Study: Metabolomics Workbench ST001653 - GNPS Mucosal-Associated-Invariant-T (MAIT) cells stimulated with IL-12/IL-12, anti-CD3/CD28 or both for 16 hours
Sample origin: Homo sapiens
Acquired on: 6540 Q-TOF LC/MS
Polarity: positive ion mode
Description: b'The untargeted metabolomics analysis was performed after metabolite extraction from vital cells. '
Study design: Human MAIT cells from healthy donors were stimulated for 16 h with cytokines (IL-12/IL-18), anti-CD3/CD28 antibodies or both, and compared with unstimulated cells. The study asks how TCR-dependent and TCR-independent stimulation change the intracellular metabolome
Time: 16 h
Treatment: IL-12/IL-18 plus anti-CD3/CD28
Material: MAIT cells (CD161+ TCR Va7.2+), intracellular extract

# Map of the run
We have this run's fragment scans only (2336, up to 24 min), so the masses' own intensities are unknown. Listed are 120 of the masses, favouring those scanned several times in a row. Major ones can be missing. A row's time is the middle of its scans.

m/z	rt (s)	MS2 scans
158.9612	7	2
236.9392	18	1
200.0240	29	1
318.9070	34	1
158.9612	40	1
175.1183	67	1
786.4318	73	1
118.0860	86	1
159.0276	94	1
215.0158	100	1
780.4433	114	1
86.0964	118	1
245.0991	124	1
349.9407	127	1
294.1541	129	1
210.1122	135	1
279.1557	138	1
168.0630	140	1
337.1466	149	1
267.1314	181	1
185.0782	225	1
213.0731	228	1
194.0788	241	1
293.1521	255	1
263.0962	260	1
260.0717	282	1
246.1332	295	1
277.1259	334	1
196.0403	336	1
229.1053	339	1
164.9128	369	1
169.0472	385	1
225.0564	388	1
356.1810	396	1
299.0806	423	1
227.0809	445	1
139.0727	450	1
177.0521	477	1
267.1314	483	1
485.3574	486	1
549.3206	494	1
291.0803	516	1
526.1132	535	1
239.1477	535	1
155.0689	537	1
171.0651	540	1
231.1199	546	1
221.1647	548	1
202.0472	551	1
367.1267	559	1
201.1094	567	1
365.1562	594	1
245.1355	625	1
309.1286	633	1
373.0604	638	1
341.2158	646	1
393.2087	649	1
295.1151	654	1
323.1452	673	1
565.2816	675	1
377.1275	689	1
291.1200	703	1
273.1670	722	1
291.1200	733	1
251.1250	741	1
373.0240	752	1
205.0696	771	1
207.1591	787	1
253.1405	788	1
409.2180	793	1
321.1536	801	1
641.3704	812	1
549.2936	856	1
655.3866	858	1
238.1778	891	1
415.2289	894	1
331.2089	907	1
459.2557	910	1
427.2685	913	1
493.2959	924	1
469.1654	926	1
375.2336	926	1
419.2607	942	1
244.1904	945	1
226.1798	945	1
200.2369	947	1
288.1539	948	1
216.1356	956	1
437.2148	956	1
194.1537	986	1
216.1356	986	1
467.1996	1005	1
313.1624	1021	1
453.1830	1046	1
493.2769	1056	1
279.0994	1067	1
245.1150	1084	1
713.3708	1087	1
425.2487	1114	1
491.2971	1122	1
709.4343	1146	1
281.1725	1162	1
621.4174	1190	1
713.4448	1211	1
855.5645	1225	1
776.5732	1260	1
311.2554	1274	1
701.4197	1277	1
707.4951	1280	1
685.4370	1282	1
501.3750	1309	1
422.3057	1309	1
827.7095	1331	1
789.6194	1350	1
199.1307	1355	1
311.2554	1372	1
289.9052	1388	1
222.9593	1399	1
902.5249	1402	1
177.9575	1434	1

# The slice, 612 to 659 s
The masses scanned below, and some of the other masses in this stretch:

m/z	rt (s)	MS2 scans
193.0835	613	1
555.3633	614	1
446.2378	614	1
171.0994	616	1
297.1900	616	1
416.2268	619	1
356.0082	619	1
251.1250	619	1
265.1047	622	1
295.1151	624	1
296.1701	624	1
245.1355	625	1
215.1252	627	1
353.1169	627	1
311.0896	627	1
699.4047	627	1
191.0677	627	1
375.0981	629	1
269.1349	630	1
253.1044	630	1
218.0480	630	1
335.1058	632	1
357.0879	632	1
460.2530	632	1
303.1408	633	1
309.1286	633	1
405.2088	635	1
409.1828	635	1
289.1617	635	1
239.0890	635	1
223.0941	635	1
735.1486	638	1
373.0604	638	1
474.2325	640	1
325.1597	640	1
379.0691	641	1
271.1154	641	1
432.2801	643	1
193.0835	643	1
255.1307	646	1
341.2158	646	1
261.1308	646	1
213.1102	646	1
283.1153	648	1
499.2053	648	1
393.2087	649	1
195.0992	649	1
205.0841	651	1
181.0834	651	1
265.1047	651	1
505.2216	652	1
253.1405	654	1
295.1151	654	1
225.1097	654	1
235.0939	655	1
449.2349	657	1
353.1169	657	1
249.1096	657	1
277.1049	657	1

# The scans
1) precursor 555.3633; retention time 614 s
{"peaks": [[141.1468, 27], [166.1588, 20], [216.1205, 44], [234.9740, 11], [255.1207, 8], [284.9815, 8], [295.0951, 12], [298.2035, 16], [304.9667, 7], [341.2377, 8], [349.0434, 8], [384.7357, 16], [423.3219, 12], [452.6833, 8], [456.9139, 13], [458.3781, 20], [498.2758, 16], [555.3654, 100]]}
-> Neutral losses: C5H8O4 to 423.3219. Fragments with one fitting formula: 166.1588 C11H20N+.

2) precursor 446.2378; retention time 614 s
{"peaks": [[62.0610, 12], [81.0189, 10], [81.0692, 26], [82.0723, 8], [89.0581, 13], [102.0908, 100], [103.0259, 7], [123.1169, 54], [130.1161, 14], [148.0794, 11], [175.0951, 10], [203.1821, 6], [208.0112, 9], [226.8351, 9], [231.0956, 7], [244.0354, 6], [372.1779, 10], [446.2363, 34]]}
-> Fragments with one fitting formula: 123.1169 C9H15+, 81.0692 C6H9+.

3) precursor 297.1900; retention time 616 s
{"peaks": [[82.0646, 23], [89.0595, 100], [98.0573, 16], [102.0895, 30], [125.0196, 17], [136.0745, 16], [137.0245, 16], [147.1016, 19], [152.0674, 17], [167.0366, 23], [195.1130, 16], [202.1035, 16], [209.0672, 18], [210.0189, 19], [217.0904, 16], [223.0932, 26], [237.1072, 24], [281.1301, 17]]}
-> Fragments with one fitting formula: 147.1016 C7H15O3+, 89.0595 C4H9O2+, 82.0646 C5H8N+. Often a marker: 89.0595 (polyethylene glycol unit); isomers are possible.

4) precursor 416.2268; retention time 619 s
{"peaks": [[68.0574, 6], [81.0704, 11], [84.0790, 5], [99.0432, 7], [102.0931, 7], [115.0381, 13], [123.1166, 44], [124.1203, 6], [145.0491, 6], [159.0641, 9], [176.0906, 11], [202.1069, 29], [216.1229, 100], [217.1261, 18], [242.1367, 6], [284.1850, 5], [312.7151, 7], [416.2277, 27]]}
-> Likely formula C20H33NO8 ([M+H]+, ion C20H34NO8+). Confidence 0.95.
Annotated peaks:
- 416.2277 = C20H34NO8+ precursor
- 284.1850 = C15H26NO4+
- 216.1229 = C10H18NO4+
- 202.1069 = C9H16NO4+
- 159.0641 = C7H11O4+
- 145.0491 = C6H9O4+
- 123.1166 = C9H15+
- 115.0381 = C5H7O3+
- 99.0432 = C5H7O2+
- 81.0704 = C6H9+
Structure candidates for C20H33NO8 [M+H]+, most likely first:
- COC(=O)CCC(=O)OCCN1C(C)(C)CC(OC(=O)CCC(=O)O)CC1(C)C (in silico) 17%
- something else 83%

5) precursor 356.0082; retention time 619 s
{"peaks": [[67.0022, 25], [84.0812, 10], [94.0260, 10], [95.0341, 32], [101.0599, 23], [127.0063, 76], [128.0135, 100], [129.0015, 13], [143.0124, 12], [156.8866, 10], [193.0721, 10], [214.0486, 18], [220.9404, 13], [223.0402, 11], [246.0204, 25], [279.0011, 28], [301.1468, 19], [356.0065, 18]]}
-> Fragments with one fitting formula: 101.0599 C5H9O2+, 84.0812 C5H10N+.

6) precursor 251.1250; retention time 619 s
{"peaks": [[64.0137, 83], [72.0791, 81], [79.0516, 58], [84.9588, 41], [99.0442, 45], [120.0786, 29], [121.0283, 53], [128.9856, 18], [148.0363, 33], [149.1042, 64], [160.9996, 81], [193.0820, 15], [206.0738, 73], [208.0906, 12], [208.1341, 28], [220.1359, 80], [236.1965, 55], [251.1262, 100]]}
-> Fragments with one fitting formula: 99.0442 C5H7O2+.

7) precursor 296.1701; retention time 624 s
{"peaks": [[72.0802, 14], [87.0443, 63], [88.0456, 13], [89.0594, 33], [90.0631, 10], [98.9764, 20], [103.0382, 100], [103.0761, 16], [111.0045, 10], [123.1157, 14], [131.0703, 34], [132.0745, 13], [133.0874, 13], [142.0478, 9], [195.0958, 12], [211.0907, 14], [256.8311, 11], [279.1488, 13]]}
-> Ion formula probably C12H26NO7+. Confidence 0.83.
Annotated peaks:
- 131.0703 = C6H11O3+
- 103.0761 = C5H11O2+
- 103.0382 = C4H7O3+
- 89.0594 = C4H9O2+
- 87.0443 = C4H7O2+
- 72.0802 = C4H10N+

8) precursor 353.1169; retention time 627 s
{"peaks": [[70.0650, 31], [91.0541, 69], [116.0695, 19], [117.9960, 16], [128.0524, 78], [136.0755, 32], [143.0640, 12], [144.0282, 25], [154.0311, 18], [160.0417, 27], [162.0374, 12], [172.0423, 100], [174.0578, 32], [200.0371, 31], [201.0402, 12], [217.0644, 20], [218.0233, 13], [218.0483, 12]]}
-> [M+H]+ of C16H20N2O5S; a weak lead is Benzylpenicilloic acid, CC1(C)SC(C(NC(=O)Cc2ccccc2)C(=O)O)NC1C(=O)O or something close to it. Confidence 0.51. Class: Carboxylic acids and derivatives.
Annotated peaks:
- 218.0483 = C8H12NO4S+
- 218.0233 = C8H10O5S+•
- 217.0644 = C8H13N2O3S+
- 200.0371 = C8H10NO3S+
- 174.0578 = C7H12NO2S+
- 172.0423 = C7H10NO2S+
- 162.0374 = C9H8NS+
- 160.0417 = C6H10NO2S+
- 154.0311 = C7H8NOS+
- 144.0282 = C5H6NO4+
- 143.0640 = C6H11N2S+
- 136.0755 = C8H10NO+
- 128.0524 = C6H10NS+
- 117.9960 = C3H4NO2S+
- 91.0541 = C7H7+
- 70.0650 = C4H8N+
Structure candidates for C16H20N2O5S [M+H]+, most likely first:
- Benzylpenicilloic acid, CC1(C)SC(C(NC(=O)Cc2ccccc2)C(=O)O)NC1C(=O)O 33%
- CC1(C)C(C(=O)O)N2C(=O)C(NC(=O)Cc3ccccc3)C2[SH]1O 14%
- something else 53%

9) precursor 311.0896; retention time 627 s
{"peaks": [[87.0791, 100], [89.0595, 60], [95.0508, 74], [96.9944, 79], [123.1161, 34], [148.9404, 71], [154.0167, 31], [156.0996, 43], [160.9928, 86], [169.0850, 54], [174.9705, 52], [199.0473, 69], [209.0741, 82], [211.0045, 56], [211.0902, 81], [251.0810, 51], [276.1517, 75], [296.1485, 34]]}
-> Fragments with one fitting formula: 123.1161 C9H15+, 89.0595 C4H9O2+. Often a marker: 89.0595 (polyethylene glycol unit); isomers are possible.

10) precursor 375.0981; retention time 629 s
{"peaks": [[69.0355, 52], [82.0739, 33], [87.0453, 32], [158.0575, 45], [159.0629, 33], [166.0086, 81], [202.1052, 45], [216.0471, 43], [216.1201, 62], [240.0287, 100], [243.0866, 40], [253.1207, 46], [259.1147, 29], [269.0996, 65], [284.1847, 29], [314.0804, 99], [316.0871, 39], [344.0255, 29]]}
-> Elutes with scan 8, and together they fit one molecule, C16H20N2O5S, as [M+H]+ there and [M+Na]+ here. The ion is then C16H20N2NaO5S+.
Annotated peaks:
- 316.0871 = C16H16N2O3S+•
- 314.0804 = C15H17NNaO3S+ (CH3NO2 lost)
- 253.1207 = C15H18NaO2+
- 243.0866 = C12H14NNaO3+•
- 240.0287 = C8H11NNaO4S+
- 216.0471 = C12H10NOS+
- 166.0086 = C8H6O2S+•
- 159.0629 = C5H12NaO4+
- 158.0575 = C8H9NNaO+

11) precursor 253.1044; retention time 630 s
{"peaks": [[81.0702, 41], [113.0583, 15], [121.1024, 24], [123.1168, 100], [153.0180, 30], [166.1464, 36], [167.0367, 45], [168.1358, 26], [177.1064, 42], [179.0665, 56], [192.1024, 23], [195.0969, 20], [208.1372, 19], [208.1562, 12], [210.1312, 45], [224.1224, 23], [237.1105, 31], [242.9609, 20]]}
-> Ion formula probably C11H18NaO5+. The call may need more than this one scan. Some main peaks are unassigned, so the spectrum may be mixed.

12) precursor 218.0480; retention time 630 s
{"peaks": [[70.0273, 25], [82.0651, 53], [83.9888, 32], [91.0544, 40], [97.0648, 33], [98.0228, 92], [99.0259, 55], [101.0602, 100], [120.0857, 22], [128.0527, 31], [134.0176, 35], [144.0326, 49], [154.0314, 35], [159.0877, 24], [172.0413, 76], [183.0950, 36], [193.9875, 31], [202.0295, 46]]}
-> Ion formula probably C8H12NO4S+. Confidence 0.70.
Annotated peaks:
- 202.0295 = C8H10O4S+•
- 154.0314 = C7H8NOS+ (CH2O2 + H2O lost)
- 128.0527 = C6H10NS+ (C2H2O4 lost)
- 101.0602 = C5H9O2+
- 99.0259 = C5H7S+
- 98.0228 = C4H4NO2+
- 97.0648 = C6H9O+
- 91.0544 = C7H7+
- 82.0651 = C5H8N+

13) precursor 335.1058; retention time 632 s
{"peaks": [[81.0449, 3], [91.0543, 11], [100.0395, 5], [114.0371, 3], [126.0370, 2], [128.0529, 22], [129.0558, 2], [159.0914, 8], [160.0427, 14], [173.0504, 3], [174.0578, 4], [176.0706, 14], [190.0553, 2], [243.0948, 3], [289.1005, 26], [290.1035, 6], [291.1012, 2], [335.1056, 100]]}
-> Level 3: C16H18N2O4S | [M+H]+ | Penicillin G or isomer | c1(CC(=O)NC2C(=O)N3C2SC(C)(C)C3C(=O)O)ccccc1.
Annotated peaks:
- 335.1056 = C16H19N2O4S+ precursor
- 289.1005 = C15H17N2O2S+ (CH2O2 lost)
- 243.0948 = C14H15N2S+ (C2H4O4 lost)
- 176.0706 = C10H10NO2+
- 174.0578 = C7H12NO2S+
- 160.0427 = C6H10NO2S+
- 159.0914 = C10H11N2+
- 128.0529 = C6H10NS+
- 100.0395 = C4H6NO2+

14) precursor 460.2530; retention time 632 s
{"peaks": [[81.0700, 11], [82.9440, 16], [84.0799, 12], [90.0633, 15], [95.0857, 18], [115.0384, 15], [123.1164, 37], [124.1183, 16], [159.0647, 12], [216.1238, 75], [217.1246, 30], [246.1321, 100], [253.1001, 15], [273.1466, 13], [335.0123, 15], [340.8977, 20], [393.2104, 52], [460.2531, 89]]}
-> Tentative formulas, best first: C22H38NO9+, score 0.49. Fragments with one fitting formula: 123.1164 C9H15+, 115.0384 C5H7O3+, 95.0857 C7H11+, 84.0799 C5H10N+, 81.0700 C6H9+.

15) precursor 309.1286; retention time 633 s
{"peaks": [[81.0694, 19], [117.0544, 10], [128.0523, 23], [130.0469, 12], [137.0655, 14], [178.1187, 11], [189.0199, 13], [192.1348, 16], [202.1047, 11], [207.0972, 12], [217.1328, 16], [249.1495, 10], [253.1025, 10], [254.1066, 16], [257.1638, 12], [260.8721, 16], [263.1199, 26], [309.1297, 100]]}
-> Fragments with one fitting formula: 117.0544 C5H9O3+, 81.0694 C6H9+.

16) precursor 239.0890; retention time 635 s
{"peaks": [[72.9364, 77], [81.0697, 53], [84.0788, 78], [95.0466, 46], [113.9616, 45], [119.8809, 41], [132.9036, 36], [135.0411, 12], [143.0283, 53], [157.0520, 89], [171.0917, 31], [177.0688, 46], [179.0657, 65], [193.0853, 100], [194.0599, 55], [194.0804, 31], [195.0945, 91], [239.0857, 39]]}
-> Fragments with one fitting formula: 171.0917 C11H11N2+, 81.0697 C6H9+.

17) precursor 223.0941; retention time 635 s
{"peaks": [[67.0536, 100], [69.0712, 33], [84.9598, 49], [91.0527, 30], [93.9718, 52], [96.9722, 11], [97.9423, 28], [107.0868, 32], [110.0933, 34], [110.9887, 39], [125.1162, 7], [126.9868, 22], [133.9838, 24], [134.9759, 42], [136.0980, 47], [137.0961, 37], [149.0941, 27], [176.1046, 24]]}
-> Neutral losses: C2H2O3 to 149.0941, C5H8O4 to 91.0527. Fragments with one fitting formula: 67.0536 C5H7+.

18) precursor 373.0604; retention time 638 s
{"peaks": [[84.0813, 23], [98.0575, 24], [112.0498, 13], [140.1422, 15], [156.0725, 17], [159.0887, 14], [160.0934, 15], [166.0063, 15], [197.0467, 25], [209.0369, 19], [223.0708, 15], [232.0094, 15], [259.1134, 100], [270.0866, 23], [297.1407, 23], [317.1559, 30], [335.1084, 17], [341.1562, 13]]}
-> Fragments with one fitting formula: 112.0498 C4H6N3O+, 84.0813 C5H10N+. Often a marker: 84.0813 (lysine or pipecolate immonium); isomers are possible.

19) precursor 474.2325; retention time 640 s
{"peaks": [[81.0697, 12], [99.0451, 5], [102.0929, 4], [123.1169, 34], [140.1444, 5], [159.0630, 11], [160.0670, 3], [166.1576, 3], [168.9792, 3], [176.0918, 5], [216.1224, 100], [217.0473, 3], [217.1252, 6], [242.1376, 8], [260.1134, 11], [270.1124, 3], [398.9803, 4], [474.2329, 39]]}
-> Ion formula probably C22H36NO10+. Confidence 0.50.
Annotated peaks:
- 474.2329 = C22H36NO10+ precursor
- 260.1134 = C11H18NO6+
- 242.1376 = C12H20NO4+
- 216.1224 = C10H18NO4+
- 176.0918 = C7H14NO4+
- 123.1169 = C9H15+
- 81.0697 = C6H9+

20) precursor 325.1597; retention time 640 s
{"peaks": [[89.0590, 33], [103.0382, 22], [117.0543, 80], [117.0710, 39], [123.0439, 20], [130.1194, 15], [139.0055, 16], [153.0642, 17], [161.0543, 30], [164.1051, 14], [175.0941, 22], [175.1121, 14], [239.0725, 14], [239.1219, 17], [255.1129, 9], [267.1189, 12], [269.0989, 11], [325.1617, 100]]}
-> Fragments with one fitting formula: 117.0543 C5H9O3+, 103.0382 C4H7O3+, 89.0590 C4H9O2+. Often a marker: 89.0590 (polyethylene glycol unit); isomers are possible.

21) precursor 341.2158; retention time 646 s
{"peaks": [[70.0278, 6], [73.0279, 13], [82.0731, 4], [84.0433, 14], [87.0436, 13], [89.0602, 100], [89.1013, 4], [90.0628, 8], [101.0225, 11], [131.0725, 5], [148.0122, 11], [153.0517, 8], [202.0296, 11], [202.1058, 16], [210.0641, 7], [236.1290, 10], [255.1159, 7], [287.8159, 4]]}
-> Ion formula probably C15H33O8+. Confidence 0.60.
Annotated peaks:
- 101.0225 = C4H5O3+
- 89.0602 = C4H9O2+
- 87.0436 = C4H7O2+
- 73.0279 = C3H5O2+
Structure candidates for C15H32O8 [M+H]+, most likely first:
- COCCOCCOCCOCCOCCOCCOCCO 14%
- OCCCOCCOCCOCCOCCOCCOCCO 4%
- CC(COCCOCCOCCO)OCCOCCOCCO 4%
- OCCOCCOCCCOCCOCCOCCOCCO (in silico) 3%
- something else 75%

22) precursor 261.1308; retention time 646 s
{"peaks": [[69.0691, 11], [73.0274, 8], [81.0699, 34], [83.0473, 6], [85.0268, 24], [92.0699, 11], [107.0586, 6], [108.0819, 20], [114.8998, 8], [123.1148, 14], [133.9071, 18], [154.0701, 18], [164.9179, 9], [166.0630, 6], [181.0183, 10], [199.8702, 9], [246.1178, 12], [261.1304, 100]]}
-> Fragments with one fitting formula: 92.0699 C3H10NO2+, 81.0699 C6H9+, 69.0691 C5H9+.

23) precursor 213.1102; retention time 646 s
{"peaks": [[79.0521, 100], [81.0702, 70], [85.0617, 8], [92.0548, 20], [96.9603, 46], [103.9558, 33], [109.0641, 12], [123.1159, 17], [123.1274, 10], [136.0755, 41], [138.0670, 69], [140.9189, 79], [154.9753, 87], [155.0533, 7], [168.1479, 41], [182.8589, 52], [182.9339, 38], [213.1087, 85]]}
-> Fragments with one fitting formula: 123.1159 C9H15+.

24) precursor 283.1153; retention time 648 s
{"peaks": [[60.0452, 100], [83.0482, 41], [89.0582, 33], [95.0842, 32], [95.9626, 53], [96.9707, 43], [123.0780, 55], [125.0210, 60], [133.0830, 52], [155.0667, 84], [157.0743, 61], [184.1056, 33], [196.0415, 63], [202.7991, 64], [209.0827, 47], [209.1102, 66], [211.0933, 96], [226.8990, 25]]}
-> Fragments with one fitting formula: 60.0452 C2H6NO+.

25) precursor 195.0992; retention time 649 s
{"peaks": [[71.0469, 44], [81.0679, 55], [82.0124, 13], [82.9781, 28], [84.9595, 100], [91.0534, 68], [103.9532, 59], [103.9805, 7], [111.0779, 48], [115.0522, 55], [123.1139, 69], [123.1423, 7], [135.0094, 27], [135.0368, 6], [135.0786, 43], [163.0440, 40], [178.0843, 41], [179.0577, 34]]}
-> Ion formula probably C9H16NaO3+.

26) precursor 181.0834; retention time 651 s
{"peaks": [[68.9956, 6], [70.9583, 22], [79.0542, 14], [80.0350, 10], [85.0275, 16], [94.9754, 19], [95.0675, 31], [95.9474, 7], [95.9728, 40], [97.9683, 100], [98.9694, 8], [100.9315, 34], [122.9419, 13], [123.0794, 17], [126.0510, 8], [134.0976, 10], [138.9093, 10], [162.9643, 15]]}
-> Fragments with one fitting formula: 85.0275 C4H5O2+.

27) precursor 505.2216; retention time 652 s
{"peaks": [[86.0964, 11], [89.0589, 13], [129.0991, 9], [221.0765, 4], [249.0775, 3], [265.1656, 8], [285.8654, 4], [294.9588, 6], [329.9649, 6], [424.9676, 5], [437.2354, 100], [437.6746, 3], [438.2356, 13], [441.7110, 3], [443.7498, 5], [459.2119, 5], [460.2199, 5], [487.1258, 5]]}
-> Fragments with one fitting formula: 89.0589 C4H9O2+, 86.0964 C5H12N+.

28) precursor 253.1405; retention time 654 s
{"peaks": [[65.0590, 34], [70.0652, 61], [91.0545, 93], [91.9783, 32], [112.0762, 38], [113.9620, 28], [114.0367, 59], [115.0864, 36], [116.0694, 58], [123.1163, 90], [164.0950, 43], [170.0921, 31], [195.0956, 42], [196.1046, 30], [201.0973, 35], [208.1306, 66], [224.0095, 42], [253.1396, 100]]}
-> Tentative formulas, best first: C10H17N6O2+, score 0.11. Fragments with one fitting formula: 170.0921 C7H12N3O2+, 123.1163 C9H15+, 115.0864 C5H11N2O+, 70.0652 C4H8N+. Often a marker: 70.0652 (proline immonium); isomers are possible.

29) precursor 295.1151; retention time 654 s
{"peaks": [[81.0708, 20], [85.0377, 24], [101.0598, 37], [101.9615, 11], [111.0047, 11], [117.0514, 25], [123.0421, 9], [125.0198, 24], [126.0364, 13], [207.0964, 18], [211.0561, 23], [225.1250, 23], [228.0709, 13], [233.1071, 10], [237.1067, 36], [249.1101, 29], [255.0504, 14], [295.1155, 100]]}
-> Ion formula probably C13H20NaO6+. The call may need more than this one scan.

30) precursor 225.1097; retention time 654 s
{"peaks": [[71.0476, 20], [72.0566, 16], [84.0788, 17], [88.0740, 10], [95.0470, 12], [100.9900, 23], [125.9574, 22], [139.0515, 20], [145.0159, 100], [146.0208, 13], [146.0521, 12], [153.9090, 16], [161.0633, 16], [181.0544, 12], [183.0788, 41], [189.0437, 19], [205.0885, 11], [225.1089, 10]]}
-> Not annotated.

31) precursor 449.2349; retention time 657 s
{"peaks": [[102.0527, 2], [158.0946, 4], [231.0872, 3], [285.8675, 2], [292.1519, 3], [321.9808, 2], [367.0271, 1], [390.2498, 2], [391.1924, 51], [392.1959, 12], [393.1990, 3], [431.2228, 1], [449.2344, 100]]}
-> Likely formula C19H38O10 ([M+Na]+, ion C19H38NaO10+). Another ion of the same compound would help confirm this. Confidence 0.72.
Annotated peaks:
- 449.2344 = C19H38NaO10+ precursor
- 391.1924 = C16H32NaO9+ (C3H6O lost)
- 231.0872 = C10H15O6+

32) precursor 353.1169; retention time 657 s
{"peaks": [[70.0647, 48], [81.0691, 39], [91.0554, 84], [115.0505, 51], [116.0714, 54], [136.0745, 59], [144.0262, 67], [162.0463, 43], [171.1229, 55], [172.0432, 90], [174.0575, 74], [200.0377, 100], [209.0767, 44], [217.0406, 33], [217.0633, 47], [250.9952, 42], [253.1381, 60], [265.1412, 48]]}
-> Ion formula probably C16H21N2O5S+. Confidence 0.63.
Annotated peaks:
- 253.1381 = C13H21N2OS+ (C3O4 lost)
- 217.0633 = C8H13N2O3S+
- 200.0377 = C8H10NO3S+
- 174.0575 = C7H12NO2S+
- 172.0432 = C7H10NO2S+
- 116.0714 = C5H10NO2+
- 115.0505 = C4H7N2O2+
- 81.0691 = C6H9+
- 70.0647 = C4H8N+
Structure candidates for C16H20N2O5S [M+H]+, most likely first:
- Benzylpenicilloic acid, CC1(C)SC(C(NC(=O)Cc2ccccc2)C(=O)O)NC1C(=O)O 49%
- something else 51%

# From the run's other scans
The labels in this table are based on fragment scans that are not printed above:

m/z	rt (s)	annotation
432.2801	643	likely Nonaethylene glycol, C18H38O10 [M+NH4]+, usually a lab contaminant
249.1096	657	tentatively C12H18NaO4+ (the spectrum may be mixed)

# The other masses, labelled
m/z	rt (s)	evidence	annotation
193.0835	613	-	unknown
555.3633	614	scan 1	unknown
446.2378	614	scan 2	unknown
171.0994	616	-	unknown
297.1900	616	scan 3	unknown
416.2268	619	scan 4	probably C20H33NO8 [M+H]+
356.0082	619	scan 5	unknown
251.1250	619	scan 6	unknown
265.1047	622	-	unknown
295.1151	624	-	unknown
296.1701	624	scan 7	tentatively C12H26NO7+
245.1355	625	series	likely a PEG-type polymer or detergent, in a series 44.026 Da apart in neutral mass
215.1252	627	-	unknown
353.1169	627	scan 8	tentatively Benzylpenicilloic acid or an isomer, C16H20N2O5S [M+H]+
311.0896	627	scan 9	unknown
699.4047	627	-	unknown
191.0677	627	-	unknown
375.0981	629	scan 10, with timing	probably [M+Na]+ of the molecule that gives 353.1169 (tentatively Benzylpenicilloic acid or an isomer)
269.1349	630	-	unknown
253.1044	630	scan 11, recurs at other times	tentatively C11H18NaO5+ (the spectrum may be mixed) (perhaps background, or a peak's tail)
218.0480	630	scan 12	tentatively C8H12NO4S+
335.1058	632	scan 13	tentatively Penicillin G or an isomer, C16H18N2O4S [M+H]+
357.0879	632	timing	probably [M+Na]+ of the molecule that gives 335.1058 (tentatively Penicillin G or an isomer)
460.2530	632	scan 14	unknown
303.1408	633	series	likely a PEG-type polymer or detergent, in a series 44.026 Da apart in neutral mass
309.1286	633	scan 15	unknown
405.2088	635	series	likely a PEG-type polymer or detergent, in a series 44.026 Da apart in neutral mass
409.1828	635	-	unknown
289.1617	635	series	likely a PEG-type polymer or detergent, in a series 44.026 Da apart in neutral mass
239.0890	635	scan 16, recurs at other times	unknown (perhaps background, or a peak's tail)
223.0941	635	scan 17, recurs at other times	unknown (perhaps background, or a peak's tail)
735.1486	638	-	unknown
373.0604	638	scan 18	unknown
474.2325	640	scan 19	tentatively C22H36NO10+
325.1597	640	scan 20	unknown
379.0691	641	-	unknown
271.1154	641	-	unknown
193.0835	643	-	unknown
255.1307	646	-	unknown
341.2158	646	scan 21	tentatively C15H33O8+
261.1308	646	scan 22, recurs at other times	unknown (perhaps background, or a peak's tail)
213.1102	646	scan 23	unknown
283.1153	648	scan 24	unknown
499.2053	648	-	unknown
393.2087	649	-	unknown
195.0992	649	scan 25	tentatively C9H16NaO3+
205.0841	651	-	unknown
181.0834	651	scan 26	unknown
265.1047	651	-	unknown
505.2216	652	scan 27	unknown
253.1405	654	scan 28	unknown
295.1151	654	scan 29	tentatively C13H20NaO6+
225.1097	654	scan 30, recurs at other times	unknown (perhaps background, or a peak's tail)
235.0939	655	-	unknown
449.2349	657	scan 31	probably C19H38O10 [M+Na]+, in a PEG-type series, so probably a contaminant
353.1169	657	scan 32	tentatively C16H21N2O5S+
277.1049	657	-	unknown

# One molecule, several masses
- At 627 s, 2 masses probably come from one molecule, tentatively Benzylpenicilloic acid or an isomer (C16H20N2O5S): 353.1169 [M+H]+ and 375.0981 [M+Na]+.
- At 632 s, 2 masses probably come from one molecule, tentatively Penicillin G or an isomer (C16H18N2O4S): 335.1058 [M+H]+ and 357.0879 [M+Na]+.